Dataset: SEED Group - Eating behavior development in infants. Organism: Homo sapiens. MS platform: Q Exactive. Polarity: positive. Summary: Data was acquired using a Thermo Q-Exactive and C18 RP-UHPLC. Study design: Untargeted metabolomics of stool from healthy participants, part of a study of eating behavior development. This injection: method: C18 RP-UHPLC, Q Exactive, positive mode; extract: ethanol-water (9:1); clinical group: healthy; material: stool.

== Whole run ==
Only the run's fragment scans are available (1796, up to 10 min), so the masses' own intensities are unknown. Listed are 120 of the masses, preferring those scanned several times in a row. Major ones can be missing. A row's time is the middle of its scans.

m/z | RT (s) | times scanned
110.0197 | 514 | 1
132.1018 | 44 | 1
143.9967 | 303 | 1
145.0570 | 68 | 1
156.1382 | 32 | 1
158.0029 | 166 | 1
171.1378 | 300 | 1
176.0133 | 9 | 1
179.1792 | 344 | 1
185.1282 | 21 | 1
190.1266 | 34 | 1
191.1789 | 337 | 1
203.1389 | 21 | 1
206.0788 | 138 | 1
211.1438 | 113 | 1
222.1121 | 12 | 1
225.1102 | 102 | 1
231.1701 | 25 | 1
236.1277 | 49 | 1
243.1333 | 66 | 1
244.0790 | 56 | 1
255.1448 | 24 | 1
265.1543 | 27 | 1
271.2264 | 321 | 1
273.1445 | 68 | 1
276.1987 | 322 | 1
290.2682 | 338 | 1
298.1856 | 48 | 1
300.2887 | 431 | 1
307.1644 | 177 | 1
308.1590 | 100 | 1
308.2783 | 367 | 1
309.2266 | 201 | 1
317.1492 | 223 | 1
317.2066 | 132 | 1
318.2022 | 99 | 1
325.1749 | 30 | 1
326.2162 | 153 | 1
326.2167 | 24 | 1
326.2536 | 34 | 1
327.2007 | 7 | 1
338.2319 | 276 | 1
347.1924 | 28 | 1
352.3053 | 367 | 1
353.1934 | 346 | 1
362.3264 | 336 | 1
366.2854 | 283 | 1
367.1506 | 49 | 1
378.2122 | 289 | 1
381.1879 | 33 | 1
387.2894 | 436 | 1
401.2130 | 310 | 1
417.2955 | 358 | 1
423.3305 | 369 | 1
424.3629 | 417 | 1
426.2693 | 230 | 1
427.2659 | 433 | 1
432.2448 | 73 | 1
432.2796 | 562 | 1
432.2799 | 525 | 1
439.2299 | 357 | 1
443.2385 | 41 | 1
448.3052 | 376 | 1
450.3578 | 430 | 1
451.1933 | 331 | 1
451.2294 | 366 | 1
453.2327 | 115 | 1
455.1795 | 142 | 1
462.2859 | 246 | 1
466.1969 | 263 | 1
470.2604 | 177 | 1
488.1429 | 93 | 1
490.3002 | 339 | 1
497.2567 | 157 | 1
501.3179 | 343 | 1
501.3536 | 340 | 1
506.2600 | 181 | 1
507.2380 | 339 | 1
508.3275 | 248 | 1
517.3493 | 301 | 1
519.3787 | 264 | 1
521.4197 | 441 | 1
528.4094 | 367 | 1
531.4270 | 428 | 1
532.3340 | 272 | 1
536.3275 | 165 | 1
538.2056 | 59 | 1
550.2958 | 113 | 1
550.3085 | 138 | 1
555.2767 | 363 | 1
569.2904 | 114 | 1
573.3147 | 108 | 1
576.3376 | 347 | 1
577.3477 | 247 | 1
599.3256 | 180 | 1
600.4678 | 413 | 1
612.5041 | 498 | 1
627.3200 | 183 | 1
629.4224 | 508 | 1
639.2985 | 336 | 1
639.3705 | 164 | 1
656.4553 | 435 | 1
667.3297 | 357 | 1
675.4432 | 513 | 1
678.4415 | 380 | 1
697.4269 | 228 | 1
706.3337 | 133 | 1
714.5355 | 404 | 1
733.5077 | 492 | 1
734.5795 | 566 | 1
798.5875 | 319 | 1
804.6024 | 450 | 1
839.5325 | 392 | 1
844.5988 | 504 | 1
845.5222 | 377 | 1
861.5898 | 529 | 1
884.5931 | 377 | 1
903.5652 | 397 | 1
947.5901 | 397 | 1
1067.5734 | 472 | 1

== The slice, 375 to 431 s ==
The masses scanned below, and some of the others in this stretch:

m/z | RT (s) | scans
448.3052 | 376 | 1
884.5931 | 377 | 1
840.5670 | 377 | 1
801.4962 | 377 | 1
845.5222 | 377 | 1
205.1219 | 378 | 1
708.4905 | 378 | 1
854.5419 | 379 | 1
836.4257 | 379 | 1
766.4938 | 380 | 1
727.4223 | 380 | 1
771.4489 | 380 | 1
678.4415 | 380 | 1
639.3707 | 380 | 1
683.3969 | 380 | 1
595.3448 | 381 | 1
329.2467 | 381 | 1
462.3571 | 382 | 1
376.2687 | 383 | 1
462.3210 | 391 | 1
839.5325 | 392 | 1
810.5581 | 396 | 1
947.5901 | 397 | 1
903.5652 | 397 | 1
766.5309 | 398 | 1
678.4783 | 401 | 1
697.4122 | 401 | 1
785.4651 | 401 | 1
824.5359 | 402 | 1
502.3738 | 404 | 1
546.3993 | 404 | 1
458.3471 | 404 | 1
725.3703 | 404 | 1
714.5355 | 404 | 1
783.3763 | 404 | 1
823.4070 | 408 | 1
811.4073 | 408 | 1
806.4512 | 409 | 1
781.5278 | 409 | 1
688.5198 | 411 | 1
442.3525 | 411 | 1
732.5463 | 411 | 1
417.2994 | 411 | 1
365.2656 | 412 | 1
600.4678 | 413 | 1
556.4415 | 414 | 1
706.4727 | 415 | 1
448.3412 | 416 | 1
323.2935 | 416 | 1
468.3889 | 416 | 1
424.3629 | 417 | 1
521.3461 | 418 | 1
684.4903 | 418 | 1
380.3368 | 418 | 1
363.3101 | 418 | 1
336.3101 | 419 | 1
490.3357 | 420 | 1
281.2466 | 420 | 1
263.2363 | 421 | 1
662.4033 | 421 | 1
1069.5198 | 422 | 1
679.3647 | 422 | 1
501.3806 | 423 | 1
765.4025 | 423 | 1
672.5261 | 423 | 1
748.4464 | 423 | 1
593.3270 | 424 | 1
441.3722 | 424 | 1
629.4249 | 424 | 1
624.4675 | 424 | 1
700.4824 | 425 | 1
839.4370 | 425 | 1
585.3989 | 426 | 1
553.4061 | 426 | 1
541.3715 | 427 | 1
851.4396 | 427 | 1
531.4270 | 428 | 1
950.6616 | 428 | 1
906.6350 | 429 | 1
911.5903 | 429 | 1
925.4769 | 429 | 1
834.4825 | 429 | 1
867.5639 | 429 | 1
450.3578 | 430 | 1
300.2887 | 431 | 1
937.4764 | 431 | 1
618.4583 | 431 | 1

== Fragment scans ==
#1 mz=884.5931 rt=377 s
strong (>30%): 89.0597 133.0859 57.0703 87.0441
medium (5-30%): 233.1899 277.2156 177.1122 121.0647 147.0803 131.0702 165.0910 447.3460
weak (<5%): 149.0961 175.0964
Tentatively CC(C)(C)CC(C)(C)c1ccc(OCCOCCOCCOCCOCCOCCOCCOCCOCCOCCOCCOCCOCCOCCOCCO)cc1 (C44H82O16, [M+NH4]+). Likely class: Benzene and substituted derivatives.
Assigned peaks: m/z 57.0703 C4H9+; m/z 87.0441 C4H7O2+; m/z 89.0597 C4H9O2+; m/z 121.0647 C8H9O+; m/z 131.0702 C6H11O3+; m/z 147.0803 C10H11O+; m/z 149.0961 C10H13O+; m/z 165.0910 C10H13O2+; m/z 175.0964 C8H15O4+; m/z 177.1122 C8H17O4+; m/z 233.1899 C16H25O+; m/z 277.2156 C18H29O2+; m/z 447.3460 C28H47O4+
Possible structures for C44H82O16 [M+NH4]+ (probability): CC(C)(C)CC(C)(C)c1ccc(OCCOCCOCCOCCOCCOCCOCCOCCOCCOCCOCCOCCOCCOCCOCCO)cc1: 0.63; other: 0.37

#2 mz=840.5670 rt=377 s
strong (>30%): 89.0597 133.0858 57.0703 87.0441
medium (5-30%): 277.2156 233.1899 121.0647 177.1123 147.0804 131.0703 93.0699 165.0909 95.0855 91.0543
[M+NH4]+ of C42H78O15, probably Triton X-100.14, CC(C)(C)CC(C)(C)c1ccc(OCCOCCOCCOCCOCCOCCOCCOCCOCCOCCOCCOCCOCCOCCO)cc1. Likely class: Benzene and substituted derivatives.
Assigned peaks: m/z 57.0703 C4H9+ (*C(C)(C)C); m/z 87.0441 C4H7O2+; m/z 89.0597 C4H9O2+ (*CCOCCO); m/z 91.0543 C7H7+; m/z 93.0699 C7H9+; m/z 95.0855 C7H11+; m/z 121.0647 C8H9O+; m/z 131.0703 C6H11O3+; m/z 147.0804 C10H11O+; m/z 165.0909 C10H13O2+; m/z 177.1123 C8H17O4+ (*CCOCCOCCOCCO); m/z 233.1899 C16H25O+ (*CCOc1ccc(C(C)(C)CC(C)(C)C)cc1); m/z 277.2156 C18H29O2+ (*CCOCCOc1ccc(C(C)(C)CC(C)(C)C)cc1)
Possible structures for C42H78O15 [M+NH4]+ (probability): Triton X-100.14, CC(C)(C)CC(C)(C)c1ccc(OCCOCCOCCOCCOCCOCCOCCOCCOCCOCCOCCOCCOCCOCCO)cc1: 0.74; CCCCCCCCc1ccc(OCCOCCOCCOCCOCCOCCOCCOCCOCCOCCOCCOCCOCCOCCO)cc1: 0.03; other: 0.23

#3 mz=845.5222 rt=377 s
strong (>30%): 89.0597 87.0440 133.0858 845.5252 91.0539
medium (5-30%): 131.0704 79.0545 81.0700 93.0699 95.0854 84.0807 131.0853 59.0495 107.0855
Elutes with scan 2, and together they fit one molecule, C42H78O15, as [M+NH4]+ there and [M+Na]+ here. From this scan alone: By mass alone: 131.0853 C10H11+, 131.0704 C6H11O3+, 107.0855 C8H11+, 95.0854 C7H11+, 93.0699 C7H9+, 91.0539 C7H7+, 89.0597 C4H9O2+, 87.0440 C4H7O2+, 84.0807 C5H10N+, 81.0700 C6H9+, 79.0545 C6H7+, 59.0495 C3H7O+.

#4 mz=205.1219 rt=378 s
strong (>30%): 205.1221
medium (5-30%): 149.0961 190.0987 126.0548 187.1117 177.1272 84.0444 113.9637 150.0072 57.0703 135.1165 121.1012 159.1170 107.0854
Losses from the precursor: H2O to 187.1117, CO to 177.1272, CH2O2 to 159.1170. By mass alone: 159.1170 C12H15+, 149.0961 C10H13O+, 135.1165 C10H15+, 121.1012 C9H13+, 107.0854 C8H11+, 57.0703 C4H9+.

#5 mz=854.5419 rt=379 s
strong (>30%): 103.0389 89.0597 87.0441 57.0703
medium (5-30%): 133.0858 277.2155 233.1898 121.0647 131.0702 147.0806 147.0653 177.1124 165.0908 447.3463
By mass alone: 131.0702 C6H11O3+, 103.0389 C4H7O3+, 89.0597 C4H9O2+, 87.0441 C4H7O2+, 57.0703 C4H9+.

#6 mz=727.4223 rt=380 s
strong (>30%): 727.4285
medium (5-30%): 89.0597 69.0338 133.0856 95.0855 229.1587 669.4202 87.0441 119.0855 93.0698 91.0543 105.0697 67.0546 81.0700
By mass alone: 119.0855 C9H11+, 105.0697 C8H9+, 95.0855 C7H11+, 93.0698 C7H9+, 91.0543 C7H7+, 89.0597 C4H9O2+, 87.0441 C4H7O2+, 81.0700 C6H9+, 69.0338 C4H5O+, 67.0546 C5H7+. Ranked ion formulas (unconfirmed): C36H64NaO13+ 0.22.

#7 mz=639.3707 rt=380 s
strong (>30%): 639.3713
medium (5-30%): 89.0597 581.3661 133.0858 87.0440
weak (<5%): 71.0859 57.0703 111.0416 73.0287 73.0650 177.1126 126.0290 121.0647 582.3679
By mass alone: 89.0597 C4H9O2+, 87.0440 C4H7O2+, 73.0650 C4H9O+, 73.0287 C3H5O2+, 71.0859 C5H11+, 57.0703 C4H9+. Ranked ion formulas (unconfirmed): C32H56NaO11+ 0.25.

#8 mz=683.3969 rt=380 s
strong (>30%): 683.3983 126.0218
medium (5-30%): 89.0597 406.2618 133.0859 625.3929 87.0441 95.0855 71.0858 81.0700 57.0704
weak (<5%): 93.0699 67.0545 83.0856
Likely formula C34H60O12 ([M+Na]+, ion C34H60NaO12+). Another ion of the same compound would help confirm this.
Assigned peaks: m/z 57.0704 C4H9+; m/z 67.0545 C5H7+; m/z 71.0858 C5H11+; m/z 81.0700 C6H9+; m/z 83.0856 C6H11+; m/z 87.0441 C4H7O2+; m/z 89.0597 C4H9O2+; m/z 93.0699 C7H9+; m/z 95.0855 C7H11+; m/z 683.3983 C34H60NaO12+ precursor

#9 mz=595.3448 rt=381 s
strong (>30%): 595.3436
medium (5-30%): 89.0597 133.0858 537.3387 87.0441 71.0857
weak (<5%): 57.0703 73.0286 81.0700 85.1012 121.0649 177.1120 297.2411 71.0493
Ion formula probably C30H52NaO10+.
Assigned peaks: m/z 57.0703 C4H9+; m/z 71.0493 C4H7O+; m/z 71.0857 C5H11+; m/z 73.0286 C3H5O2+; m/z 81.0700 C6H9+; m/z 85.1012 C6H13+; m/z 87.0441 C4H7O2+; m/z 89.0597 C4H9O2+; m/z 121.0649 C8H9O+; m/z 177.1120 C8H17O4+; m/z 537.3387 C28H50NaO8+ (loss of C2H2O2); m/z 595.3436 C30H52NaO10+ precursor

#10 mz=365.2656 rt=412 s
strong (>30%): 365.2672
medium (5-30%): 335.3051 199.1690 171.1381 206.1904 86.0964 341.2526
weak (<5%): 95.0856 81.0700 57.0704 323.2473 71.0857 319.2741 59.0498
By mass alone: 171.1381 C10H19O2+, 95.0856 C7H11+, 86.0964 C5H12N+, 81.0700 C6H9+, 71.0857 C5H11+, 59.0498 C3H7O+, 57.0704 C4H9+.

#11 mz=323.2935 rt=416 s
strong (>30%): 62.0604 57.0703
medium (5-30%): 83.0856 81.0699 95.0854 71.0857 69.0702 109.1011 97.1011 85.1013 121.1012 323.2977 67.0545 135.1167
The ion is C21H39O2+. Likely class: Fatty Acyls.
Assigned peaks: m/z 57.0703 C4H9+; m/z 67.0545 C5H7+; m/z 69.0702 C5H9+; m/z 71.0857 C5H11+; m/z 81.0699 C6H9+; m/z 83.0856 C6H11+; m/z 85.1013 C6H13+; m/z 95.0854 C7H11+; m/z 97.1011 C7H13+; m/z 109.1011 C8H13+; m/z 121.1012 C9H13+; m/z 135.1167 C10H15+; m/z 323.2977 C21H39O2+ precursor

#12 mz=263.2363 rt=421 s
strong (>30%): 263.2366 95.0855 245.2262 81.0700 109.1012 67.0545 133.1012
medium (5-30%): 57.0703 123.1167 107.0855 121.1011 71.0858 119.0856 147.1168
The ion is C18H31O+. Likely class: Fatty Acyls.
Assigned peaks: m/z 57.0703 C4H9+; m/z 67.0545 C5H7+; m/z 71.0858 C5H11+; m/z 81.0700 C6H9+; m/z 95.0855 C7H11+; m/z 107.0855 C8H11+; m/z 109.1012 C8H13+; m/z 119.0856 C9H11+; m/z 121.1011 C9H13+; m/z 123.1167 C9H15+; m/z 147.1168 C11H15+; m/z 245.2262 C18H29+ (loss of H2O); m/z 263.2366 C18H31O+ precursor

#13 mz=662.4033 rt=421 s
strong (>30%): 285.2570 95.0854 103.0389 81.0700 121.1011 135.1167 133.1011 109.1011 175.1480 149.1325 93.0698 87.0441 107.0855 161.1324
By mass alone: 161.1324 C12H17+, 149.1325 C11H17+, 135.1167 C10H15+, 121.1011 C9H13+, 109.1011 C8H13+, 107.0855 C8H11+, 103.0389 C4H7O3+, 95.0854 C7H11+, 93.0698 C7H9+, 87.0441 C4H7O2+, 81.0700 C6H9+.

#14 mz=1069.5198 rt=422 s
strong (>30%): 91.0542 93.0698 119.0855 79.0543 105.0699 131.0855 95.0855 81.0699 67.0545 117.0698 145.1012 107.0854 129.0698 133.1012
Likely formula C51H82O22 ([M+Na]+, ion C51H82NaO22+). Another ion of the same compound would help confirm this.
Assigned peaks: m/z 67.0545 C5H7+; m/z 79.0543 C6H7+; m/z 81.0699 C6H9+; m/z 91.0542 C7H7+; m/z 93.0698 C7H9+; m/z 95.0855 C7H11+; m/z 105.0699 C8H9+; m/z 107.0854 C8H11+; m/z 117.0698 C9H9+; m/z 119.0855 C9H11+; m/z 129.0698 C10H9+; m/z 131.0855 C10H11+; m/z 145.1012 C11H13+

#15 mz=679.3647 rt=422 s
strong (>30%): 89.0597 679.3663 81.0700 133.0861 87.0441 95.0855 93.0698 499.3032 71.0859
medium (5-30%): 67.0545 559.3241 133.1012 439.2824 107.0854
Losses from the precursor: C6H12O6 to 499.3032. By mass alone: 107.0854 C8H11+, 95.0855 C7H11+, 93.0698 C7H9+, 89.0597 C4H9O2+, 87.0441 C4H7O2+, 81.0700 C6H9+, 71.0859 C5H11+, 67.0545 C5H7+. Ranked ion formulas (unconfirmed): C31H55N2O14+ 0.26.

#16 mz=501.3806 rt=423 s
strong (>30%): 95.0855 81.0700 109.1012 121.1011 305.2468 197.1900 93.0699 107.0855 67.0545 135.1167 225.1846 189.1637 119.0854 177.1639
By mass alone: 135.1167 C10H15+, 121.1011 C9H13+, 119.0854 C9H11+, 109.1012 C8H13+, 107.0855 C8H11+, 95.0855 C7H11+, 93.0699 C7H9+, 81.0700 C6H9+, 67.0545 C5H7+. Ranked ion formulas (unconfirmed): C28H53O7+ 0.11.

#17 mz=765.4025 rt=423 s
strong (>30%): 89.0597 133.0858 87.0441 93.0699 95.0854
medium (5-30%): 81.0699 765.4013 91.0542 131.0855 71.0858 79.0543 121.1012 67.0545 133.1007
By mass alone: 131.0855 C10H11+, 121.1012 C9H13+, 95.0854 C7H11+, 93.0699 C7H9+, 91.0542 C7H7+, 89.0597 C4H9O2+, 87.0441 C4H7O2+, 81.0699 C6H9+, 79.0543 C6H7+, 71.0858 C5H11+, 67.0545 C5H7+.

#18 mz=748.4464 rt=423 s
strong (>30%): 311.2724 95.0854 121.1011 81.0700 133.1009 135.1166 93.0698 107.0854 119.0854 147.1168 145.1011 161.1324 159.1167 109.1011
Ranked ion formulas (unconfirmed): C37H66NO14+ 0.55. If right, neutral C37H62O14, [M+NH4]+. Assuming C37H66NO14+: assigned ions: 311.2724 C23H35+, 161.1324 C12H17+, 159.1167 C12H15+, 147.1168 C11H15+, 145.1011 C11H13+, 135.1166 C10H15+, 121.1011 C9H13+, 119.0854 C9H11+, 109.1011 C8H13+, 107.0854 C8H11+, 95.0854 C7H11+, 93.0698 C7H9+, 81.0700 C6H9+.

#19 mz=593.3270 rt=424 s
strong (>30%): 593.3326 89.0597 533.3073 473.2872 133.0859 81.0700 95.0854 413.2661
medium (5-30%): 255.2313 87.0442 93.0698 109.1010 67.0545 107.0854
Losses from the precursor: C2H4O2 to 533.3073, C6H12O6 to 413.2661. By mass alone: 109.1010 C8H13+, 107.0854 C8H11+, 95.0854 C7H11+, 93.0698 C7H9+, 89.0597 C4H9O2+, 87.0442 C4H7O2+, 81.0700 C6H9+, 67.0545 C5H7+. Ranked ion formulas (unconfirmed): C27H49N2O12+ 0.21.

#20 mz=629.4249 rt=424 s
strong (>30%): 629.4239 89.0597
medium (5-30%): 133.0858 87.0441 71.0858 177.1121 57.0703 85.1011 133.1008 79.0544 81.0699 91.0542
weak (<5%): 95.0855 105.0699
Likely formula C32H62O10 ([M+Na]+, ion C32H62NaO10+). Another ion of the same compound would help confirm this.
Assigned peaks: m/z 57.0703 C4H9+; m/z 71.0858 C5H11+; m/z 79.0544 C6H7+; m/z 81.0699 C6H9+; m/z 85.1011 C6H13+; m/z 87.0441 C4H7O2+; m/z 89.0597 C4H9O2+; m/z 91.0542 C7H7+; m/z 95.0855 C7H11+; m/z 105.0699 C8H9+; m/z 177.1121 C8H17O4+; m/z 629.4239 C32H62NaO10+ precursor

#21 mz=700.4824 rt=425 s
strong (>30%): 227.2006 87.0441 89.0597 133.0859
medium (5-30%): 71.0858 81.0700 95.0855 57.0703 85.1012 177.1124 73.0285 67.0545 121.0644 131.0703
[M+NH4]+ of C34H66O13; probably CCCCCCCCCCCC(=O)OCCOCCOCCOCCOCCOCCOCCOCCOCCOCCOC(C)=O or a near isomer.
Assigned peaks: m/z 57.0703 C4H9+; m/z 67.0545 C5H7+; m/z 71.0858 C5H11+; m/z 73.0285 C3H5O2+; m/z 81.0700 C6H9+; m/z 85.1012 C6H13+; m/z 87.0441 C4H7O2+; m/z 89.0597 C4H9O2+; m/z 95.0855 C7H11+; m/z 121.0644 C8H9O+; m/z 131.0703 C6H11O3+; m/z 177.1124 C8H17O4+; m/z 227.2006 C14H27O2+

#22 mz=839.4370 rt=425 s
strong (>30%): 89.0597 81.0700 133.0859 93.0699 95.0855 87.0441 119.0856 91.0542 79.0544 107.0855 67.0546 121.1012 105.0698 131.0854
By mass alone: 131.0854 C10H11+, 121.1012 C9H13+, 119.0856 C9H11+, 107.0855 C8H11+, 105.0698 C8H9+, 95.0855 C7H11+, 93.0699 C7H9+, 91.0542 C7H7+, 89.0597 C4H9O2+, 87.0441 C4H7O2+, 81.0700 C6H9+, 79.0544 C6H7+, 67.0546 C5H7+.

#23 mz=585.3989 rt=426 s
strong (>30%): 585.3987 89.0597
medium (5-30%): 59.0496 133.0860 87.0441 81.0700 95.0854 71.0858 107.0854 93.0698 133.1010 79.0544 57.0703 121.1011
Ranked ion formulas (unconfirmed): C32H57O9+ 0.79. If right, neutral C32H56O9, [M+H]+. Assuming C32H57O9+: assigned product ions: 121.1011 C9H13+, 107.0854 C8H11+, 95.0854 C7H11+, 93.0698 C7H9+, 87.0441 C4H7O2+, 81.0700 C6H9+, 79.0544 C6H7+, 71.0858 C5H11+, 59.0496 C3H7O+, 57.0703 C4H9+.

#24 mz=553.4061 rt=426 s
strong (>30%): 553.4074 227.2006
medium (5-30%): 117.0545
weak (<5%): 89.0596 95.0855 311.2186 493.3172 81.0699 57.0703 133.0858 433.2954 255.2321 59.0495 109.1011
Likely formula C30H58O7 ([M+Na]+, ion C30H58NaO7+). Another ion of the same compound would help confirm this.
Assigned peaks: m/z 57.0703 C4H9+; m/z 59.0495 C3H7O+; m/z 81.0699 C6H9+; m/z 95.0855 C7H11+; m/z 109.1011 C8H13+; m/z 117.0545 C5H9O3+; m/z 227.2006 C14H27O2+; m/z 255.2321 C16H31O2+; m/z 311.2186 C16H32NaO4+; m/z 553.4074 C30H58NaO7+ precursor

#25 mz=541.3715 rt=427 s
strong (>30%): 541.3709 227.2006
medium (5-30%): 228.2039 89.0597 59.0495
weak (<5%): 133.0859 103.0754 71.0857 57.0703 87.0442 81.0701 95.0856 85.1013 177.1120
By mass alone: 103.0754 C5H11O2+, 89.0597 C4H9O2+, 87.0442 C4H7O2+, 71.0857 C5H11+, 59.0495 C3H7O+, 57.0703 C4H9+. Ranked ion formulas (unconfirmed): C30H53O8+ 0.25; C28H54NaO8+ 0.10.

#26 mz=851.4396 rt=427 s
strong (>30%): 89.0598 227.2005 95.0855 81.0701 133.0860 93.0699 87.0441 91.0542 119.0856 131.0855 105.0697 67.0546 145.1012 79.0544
By mass alone: 145.1012 C11H13+, 131.0855 C10H11+, 119.0856 C9H11+, 105.0697 C8H9+, 95.0855 C7H11+, 93.0699 C7H9+, 91.0542 C7H7+, 89.0598 C4H9O2+, 87.0441 C4H7O2+, 81.0701 C6H9+, 79.0544 C6H7+, 67.0546 C5H7+.

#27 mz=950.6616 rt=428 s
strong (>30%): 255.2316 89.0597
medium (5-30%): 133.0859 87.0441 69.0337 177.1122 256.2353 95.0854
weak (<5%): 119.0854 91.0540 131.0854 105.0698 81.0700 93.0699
[M+NH4]+ of C46H92O18; probably CCCCCCCCCCCCCC(=O)OCCOCCOCCOCCOCCOCCOCCOCCOCCOCCOCCOCCOCCOCCOCCOCCO or a near isomer. Likely class: Fatty Acyls.
Assigned peaks: m/z 69.0337 C4H5O+; m/z 81.0700 C6H9+; m/z 87.0441 C4H7O2+; m/z 89.0597 C4H9O2+; m/z 91.0540 C7H7+; m/z 93.0699 C7H9+; m/z 95.0854 C7H11+; m/z 105.0698 C8H9+; m/z 119.0854 C9H11+; m/z 131.0854 C10H11+; m/z 177.1122 C8H17O4+; m/z 255.2316 C16H31O2+

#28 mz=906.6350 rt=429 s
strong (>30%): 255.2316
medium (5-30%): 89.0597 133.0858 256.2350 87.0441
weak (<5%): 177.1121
[M+NH4]+ of C44H88O17; probably CCCCCCCCCCCCCC(=O)OCCOCCOCCOCCOCCOCCOCCOCCOCCOCCOCCOCCOCCOCCOCCO or a near isomer. Likely class: Fatty Acyls.
Assigned peaks: m/z 87.0441 C4H7O2+; m/z 89.0597 C4H9O2+; m/z 255.2316 C16H31O2+

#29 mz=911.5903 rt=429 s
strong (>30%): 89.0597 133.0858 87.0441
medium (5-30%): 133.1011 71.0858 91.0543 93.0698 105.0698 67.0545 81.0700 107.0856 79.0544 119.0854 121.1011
Appears at about the same time as scan 28, and together they fit one molecule, C44H88O17, as [M+NH4]+ there and [M+Na]+ here. [M+Na]+ of C44H88O17; probably CCCCCCCCCCCCCC(=O)OCCOCCOCCOCCOCCOCCOCCOCCOCCOCCOCCOCCOCCOCCOCCO or a near isomer. Likely class: Fatty Acyls. Another ion of the same compound would help confirm this.
Assigned peaks: m/z 67.0545 C5H7+; m/z 71.0858 C5H11+; m/z 79.0544 C6H7+; m/z 81.0700 C6H9+; m/z 87.0441 C4H7O2+; m/z 89.0597 C4H9O2+; m/z 91.0543 C7H7+; m/z 93.0698 C7H9+; m/z 105.0698 C8H9+; m/z 107.0856 C8H11+; m/z 119.0854 C9H11+; m/z 121.1011 C9H13+

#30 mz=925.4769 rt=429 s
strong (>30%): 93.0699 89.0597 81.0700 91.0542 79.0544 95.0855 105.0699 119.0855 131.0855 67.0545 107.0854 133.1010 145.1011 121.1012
By mass alone: 145.1011 C11H13+, 131.0855 C10H11+, 121.1012 C9H13+, 119.0855 C9H11+, 107.0854 C8H11+, 105.0699 C8H9+, 95.0855 C7H11+, 93.0699 C7H9+, 91.0542 C7H7+, 89.0597 C4H9O2+, 81.0700 C6H9+, 79.0544 C6H7+, 67.0545 C5H7+.

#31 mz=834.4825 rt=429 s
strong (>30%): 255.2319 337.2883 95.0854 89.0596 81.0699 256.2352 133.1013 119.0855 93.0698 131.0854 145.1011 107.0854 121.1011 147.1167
By mass alone: 147.1167 C11H15+, 145.1011 C11H13+, 131.0854 C10H11+, 121.1011 C9H13+, 119.0855 C9H11+, 107.0854 C8H11+, 95.0854 C7H11+, 93.0698 C7H9+, 89.0596 C4H9O2+, 81.0699 C6H9+.

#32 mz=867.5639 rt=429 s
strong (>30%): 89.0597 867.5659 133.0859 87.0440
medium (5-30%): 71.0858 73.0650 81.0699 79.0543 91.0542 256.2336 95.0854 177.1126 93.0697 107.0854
[M+Na]+ of C42H84O16; a weak lead is CCCCCCCCCCCCCC(=O)OCCOCCOCCOCCOCCOCCOCCOCCOCCOCCOCCOCCOCCOCCO or something close to it. Another ion of the same compound would help confirm this.
Assigned peaks: m/z 71.0858 C5H11+; m/z 73.0650 C4H9O+; m/z 79.0543 C6H7+; m/z 81.0699 C6H9+; m/z 87.0440 C4H7O2+; m/z 89.0597 C4H9O2+; m/z 91.0542 C7H7+; m/z 93.0697 C7H9+; m/z 95.0854 C7H11+; m/z 107.0854 C8H11+; m/z 177.1126 C8H17O4+; m/z 867.5659 C42H84NaO16+ precursor

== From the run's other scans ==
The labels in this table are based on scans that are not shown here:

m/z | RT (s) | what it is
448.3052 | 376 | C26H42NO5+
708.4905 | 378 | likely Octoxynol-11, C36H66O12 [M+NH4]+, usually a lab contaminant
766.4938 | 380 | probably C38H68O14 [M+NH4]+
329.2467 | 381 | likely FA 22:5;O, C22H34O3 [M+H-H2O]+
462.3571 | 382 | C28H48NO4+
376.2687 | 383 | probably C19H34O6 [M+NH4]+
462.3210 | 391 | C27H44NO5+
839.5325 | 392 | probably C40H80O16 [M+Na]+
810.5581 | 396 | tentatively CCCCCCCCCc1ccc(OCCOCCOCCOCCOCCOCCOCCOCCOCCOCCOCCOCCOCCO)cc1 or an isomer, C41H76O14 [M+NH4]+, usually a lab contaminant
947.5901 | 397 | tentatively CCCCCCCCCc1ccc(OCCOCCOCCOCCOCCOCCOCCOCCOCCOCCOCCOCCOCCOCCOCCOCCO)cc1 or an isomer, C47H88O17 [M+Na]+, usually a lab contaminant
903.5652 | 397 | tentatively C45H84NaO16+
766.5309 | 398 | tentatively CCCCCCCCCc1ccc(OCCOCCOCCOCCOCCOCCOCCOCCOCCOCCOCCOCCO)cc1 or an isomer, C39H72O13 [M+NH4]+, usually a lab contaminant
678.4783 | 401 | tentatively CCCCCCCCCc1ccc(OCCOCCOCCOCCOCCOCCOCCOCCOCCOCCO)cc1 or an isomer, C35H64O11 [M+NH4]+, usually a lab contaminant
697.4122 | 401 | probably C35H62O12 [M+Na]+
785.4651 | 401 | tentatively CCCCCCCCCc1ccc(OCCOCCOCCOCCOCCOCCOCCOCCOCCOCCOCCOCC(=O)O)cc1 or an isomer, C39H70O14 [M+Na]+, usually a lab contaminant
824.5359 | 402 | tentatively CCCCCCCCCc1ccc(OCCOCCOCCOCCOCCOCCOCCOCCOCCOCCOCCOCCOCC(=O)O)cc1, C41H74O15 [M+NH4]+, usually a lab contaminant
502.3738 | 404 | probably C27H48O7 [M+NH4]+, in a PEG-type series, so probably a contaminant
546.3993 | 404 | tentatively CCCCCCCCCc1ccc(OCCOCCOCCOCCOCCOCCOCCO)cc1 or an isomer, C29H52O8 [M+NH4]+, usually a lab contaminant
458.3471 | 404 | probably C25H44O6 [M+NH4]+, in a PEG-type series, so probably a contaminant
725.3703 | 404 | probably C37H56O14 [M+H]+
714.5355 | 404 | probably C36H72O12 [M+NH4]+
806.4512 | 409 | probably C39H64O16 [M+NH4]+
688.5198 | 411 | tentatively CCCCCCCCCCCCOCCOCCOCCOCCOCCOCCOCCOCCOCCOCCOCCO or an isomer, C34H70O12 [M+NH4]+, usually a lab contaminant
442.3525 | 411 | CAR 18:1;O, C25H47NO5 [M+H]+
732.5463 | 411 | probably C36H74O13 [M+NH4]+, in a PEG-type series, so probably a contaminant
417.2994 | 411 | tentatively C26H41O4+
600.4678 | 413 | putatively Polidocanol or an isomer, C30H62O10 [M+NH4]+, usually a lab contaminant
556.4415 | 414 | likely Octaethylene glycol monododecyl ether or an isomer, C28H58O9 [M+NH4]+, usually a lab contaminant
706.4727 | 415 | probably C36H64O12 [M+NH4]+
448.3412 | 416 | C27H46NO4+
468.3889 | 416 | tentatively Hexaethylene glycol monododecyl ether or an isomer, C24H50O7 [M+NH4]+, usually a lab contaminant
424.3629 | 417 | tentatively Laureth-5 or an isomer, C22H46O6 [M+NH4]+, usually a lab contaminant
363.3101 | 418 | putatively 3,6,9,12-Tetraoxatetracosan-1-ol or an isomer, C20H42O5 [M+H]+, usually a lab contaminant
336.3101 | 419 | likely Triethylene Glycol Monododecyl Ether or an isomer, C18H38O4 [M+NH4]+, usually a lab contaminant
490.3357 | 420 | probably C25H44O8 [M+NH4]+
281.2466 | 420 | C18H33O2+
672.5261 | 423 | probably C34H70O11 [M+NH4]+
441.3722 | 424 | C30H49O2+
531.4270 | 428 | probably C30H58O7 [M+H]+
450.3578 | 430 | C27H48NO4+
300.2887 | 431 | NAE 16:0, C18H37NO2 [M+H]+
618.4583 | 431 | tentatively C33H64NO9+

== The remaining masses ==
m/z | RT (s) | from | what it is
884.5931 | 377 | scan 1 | tentatively CC(C)(C)CC(C)(C)c1ccc(OCCOCCOCCOCCOCCOCCOCCOCCOCCOCCOCCOCCOCCOCCOCCO)cc1, C44H82O16 [M+NH4]+, usually a lab contaminant
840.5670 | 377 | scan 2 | likely Triton X-100.14, C42H78O15 [M+NH4]+, usually a lab contaminant
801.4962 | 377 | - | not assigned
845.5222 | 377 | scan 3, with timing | probably [M+Na]+ of the molecule that gives 840.5670 (likely Triton X-100.14), usually a lab contaminant
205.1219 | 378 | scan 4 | not assigned
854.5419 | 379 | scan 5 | not assigned
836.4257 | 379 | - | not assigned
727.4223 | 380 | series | likely a PEG-type polymer or detergent, one of a series with steps of C2H4O
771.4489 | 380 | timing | probably [M+Na]+ of the molecule that gives 766.4938 (C38H68O14)
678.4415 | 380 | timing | probably [M+NH4]+ of the molecule that gives 683.3969 (C34H60O12), in a PEG-type series, so probably a contaminant
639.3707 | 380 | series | likely a PEG-type polymer or detergent, one of a series with steps of C2H4O
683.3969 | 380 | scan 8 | probably C34H60O12 [M+Na]+, in a PEG-type series, so probably a contaminant
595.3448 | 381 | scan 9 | tentatively C30H52NaO10+, in a PEG-type series, so probably a contaminant
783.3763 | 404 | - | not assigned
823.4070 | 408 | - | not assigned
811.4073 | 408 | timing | probably [M+Na]+ of the molecule that gives 806.4512 (C39H64O16)
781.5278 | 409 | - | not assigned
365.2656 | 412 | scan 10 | not assigned
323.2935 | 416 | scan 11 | C21H39O2+
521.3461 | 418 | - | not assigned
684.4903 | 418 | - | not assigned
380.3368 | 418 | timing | probably [M+NH4]+ of the molecule that gives 363.3101 (putatively 3,6,9,12-Tetraoxatetracosan-1-ol or an isomer), usually a lab contaminant
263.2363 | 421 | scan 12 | C18H31O+
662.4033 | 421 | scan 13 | not assigned
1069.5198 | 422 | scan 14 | probably C51H82O22 [M+Na]+
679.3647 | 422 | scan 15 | not assigned
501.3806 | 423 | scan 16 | not assigned
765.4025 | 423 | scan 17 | not assigned
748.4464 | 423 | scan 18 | not assigned
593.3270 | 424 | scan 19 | not assigned
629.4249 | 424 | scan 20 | probably C32H62O10 [M+Na]+
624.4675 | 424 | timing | probably [M+NH4]+ of the molecule that gives 629.4249 (C32H62O10)
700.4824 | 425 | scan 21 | likely CCCCCCCCCCCC(=O)OCCOCCOCCOCCOCCOCCOCCOCCOCCOCCOC(C)=O or an isomer, C34H66O13 [M+NH4]+, usually a lab contaminant
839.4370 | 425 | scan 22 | not assigned
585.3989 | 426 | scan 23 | not assigned
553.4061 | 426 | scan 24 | probably C30H58O7 [M+Na]+
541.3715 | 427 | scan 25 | not assigned
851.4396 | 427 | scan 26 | not assigned
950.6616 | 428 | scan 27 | likely CCCCCCCCCCCCCC(=O)OCCOCCOCCOCCOCCOCCOCCOCCOCCOCCOCCOCCOCCOCCOCCOCCO or an isomer, C46H92O18 [M+NH4]+, usually a lab contaminant
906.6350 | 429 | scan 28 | likely CCCCCCCCCCCCCC(=O)OCCOCCOCCOCCOCCOCCOCCOCCOCCOCCOCCOCCOCCOCCOCCO or an isomer, C44H88O17 [M+NH4]+, usually a lab contaminant
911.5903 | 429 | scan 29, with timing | probably [M+Na]+ of the molecule that gives 906.6350 (C44H88O17), usually a lab contaminant
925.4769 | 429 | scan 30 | not assigned
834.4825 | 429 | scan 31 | not assigned
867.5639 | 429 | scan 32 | tentatively CCCCCCCCCCCCCC(=O)OCCOCCOCCOCCOCCOCCOCCOCCOCCOCCOCCOCCOCCOCCO or an isomer, C42H84O16 [M+Na]+, usually a lab contaminant
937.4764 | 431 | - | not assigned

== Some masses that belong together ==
- At 377 s, 2 masses probably come from one molecule, likely Triton X-100.14 (C42H78O15), usually a lab contaminant: 840.5670 [M+NH4]+ and 845.5222 [M+Na]+.
- At 380 s, 2 masses probably come from one molecule, C38H68O14: 766.4938 [M+NH4]+ and 771.4489 [M+Na]+.
- At 380 s, 2 masses probably come from one molecule, C34H60O12, in a PEG-type series, so probably a contaminant: 683.3969 [M+Na]+ and 678.4415 [M+NH4]+.
- At 409 s, 2 masses probably come from one molecule, C39H64O16: 806.4512 [M+NH4]+ and 811.4073 [M+Na]+.
- At 418 s, 2 masses probably come from one molecule, putatively 3,6,9,12-Tetraoxatetracosan-1-ol or an isomer (C20H42O5), usually a lab contaminant: 363.3101 [M+H]+ and 380.3368 [M+NH4]+.
- At 424 s, 2 masses probably come from one molecule, C32H62O10: 629.4249 [M+Na]+ and 624.4675 [M+NH4]+.
- At 429 s, 2 masses probably come from one molecule, likely CCCCCCCCCCCCCC(=O)OCCOCCOCCOCCOCCOCCOCCOCCOCCOCCOCCOCCOCCOCCOCCO or an isomer (C44H88O17), usually a lab contaminant: 906.6350 [M+NH4]+ and 911.5903 [M+Na]+.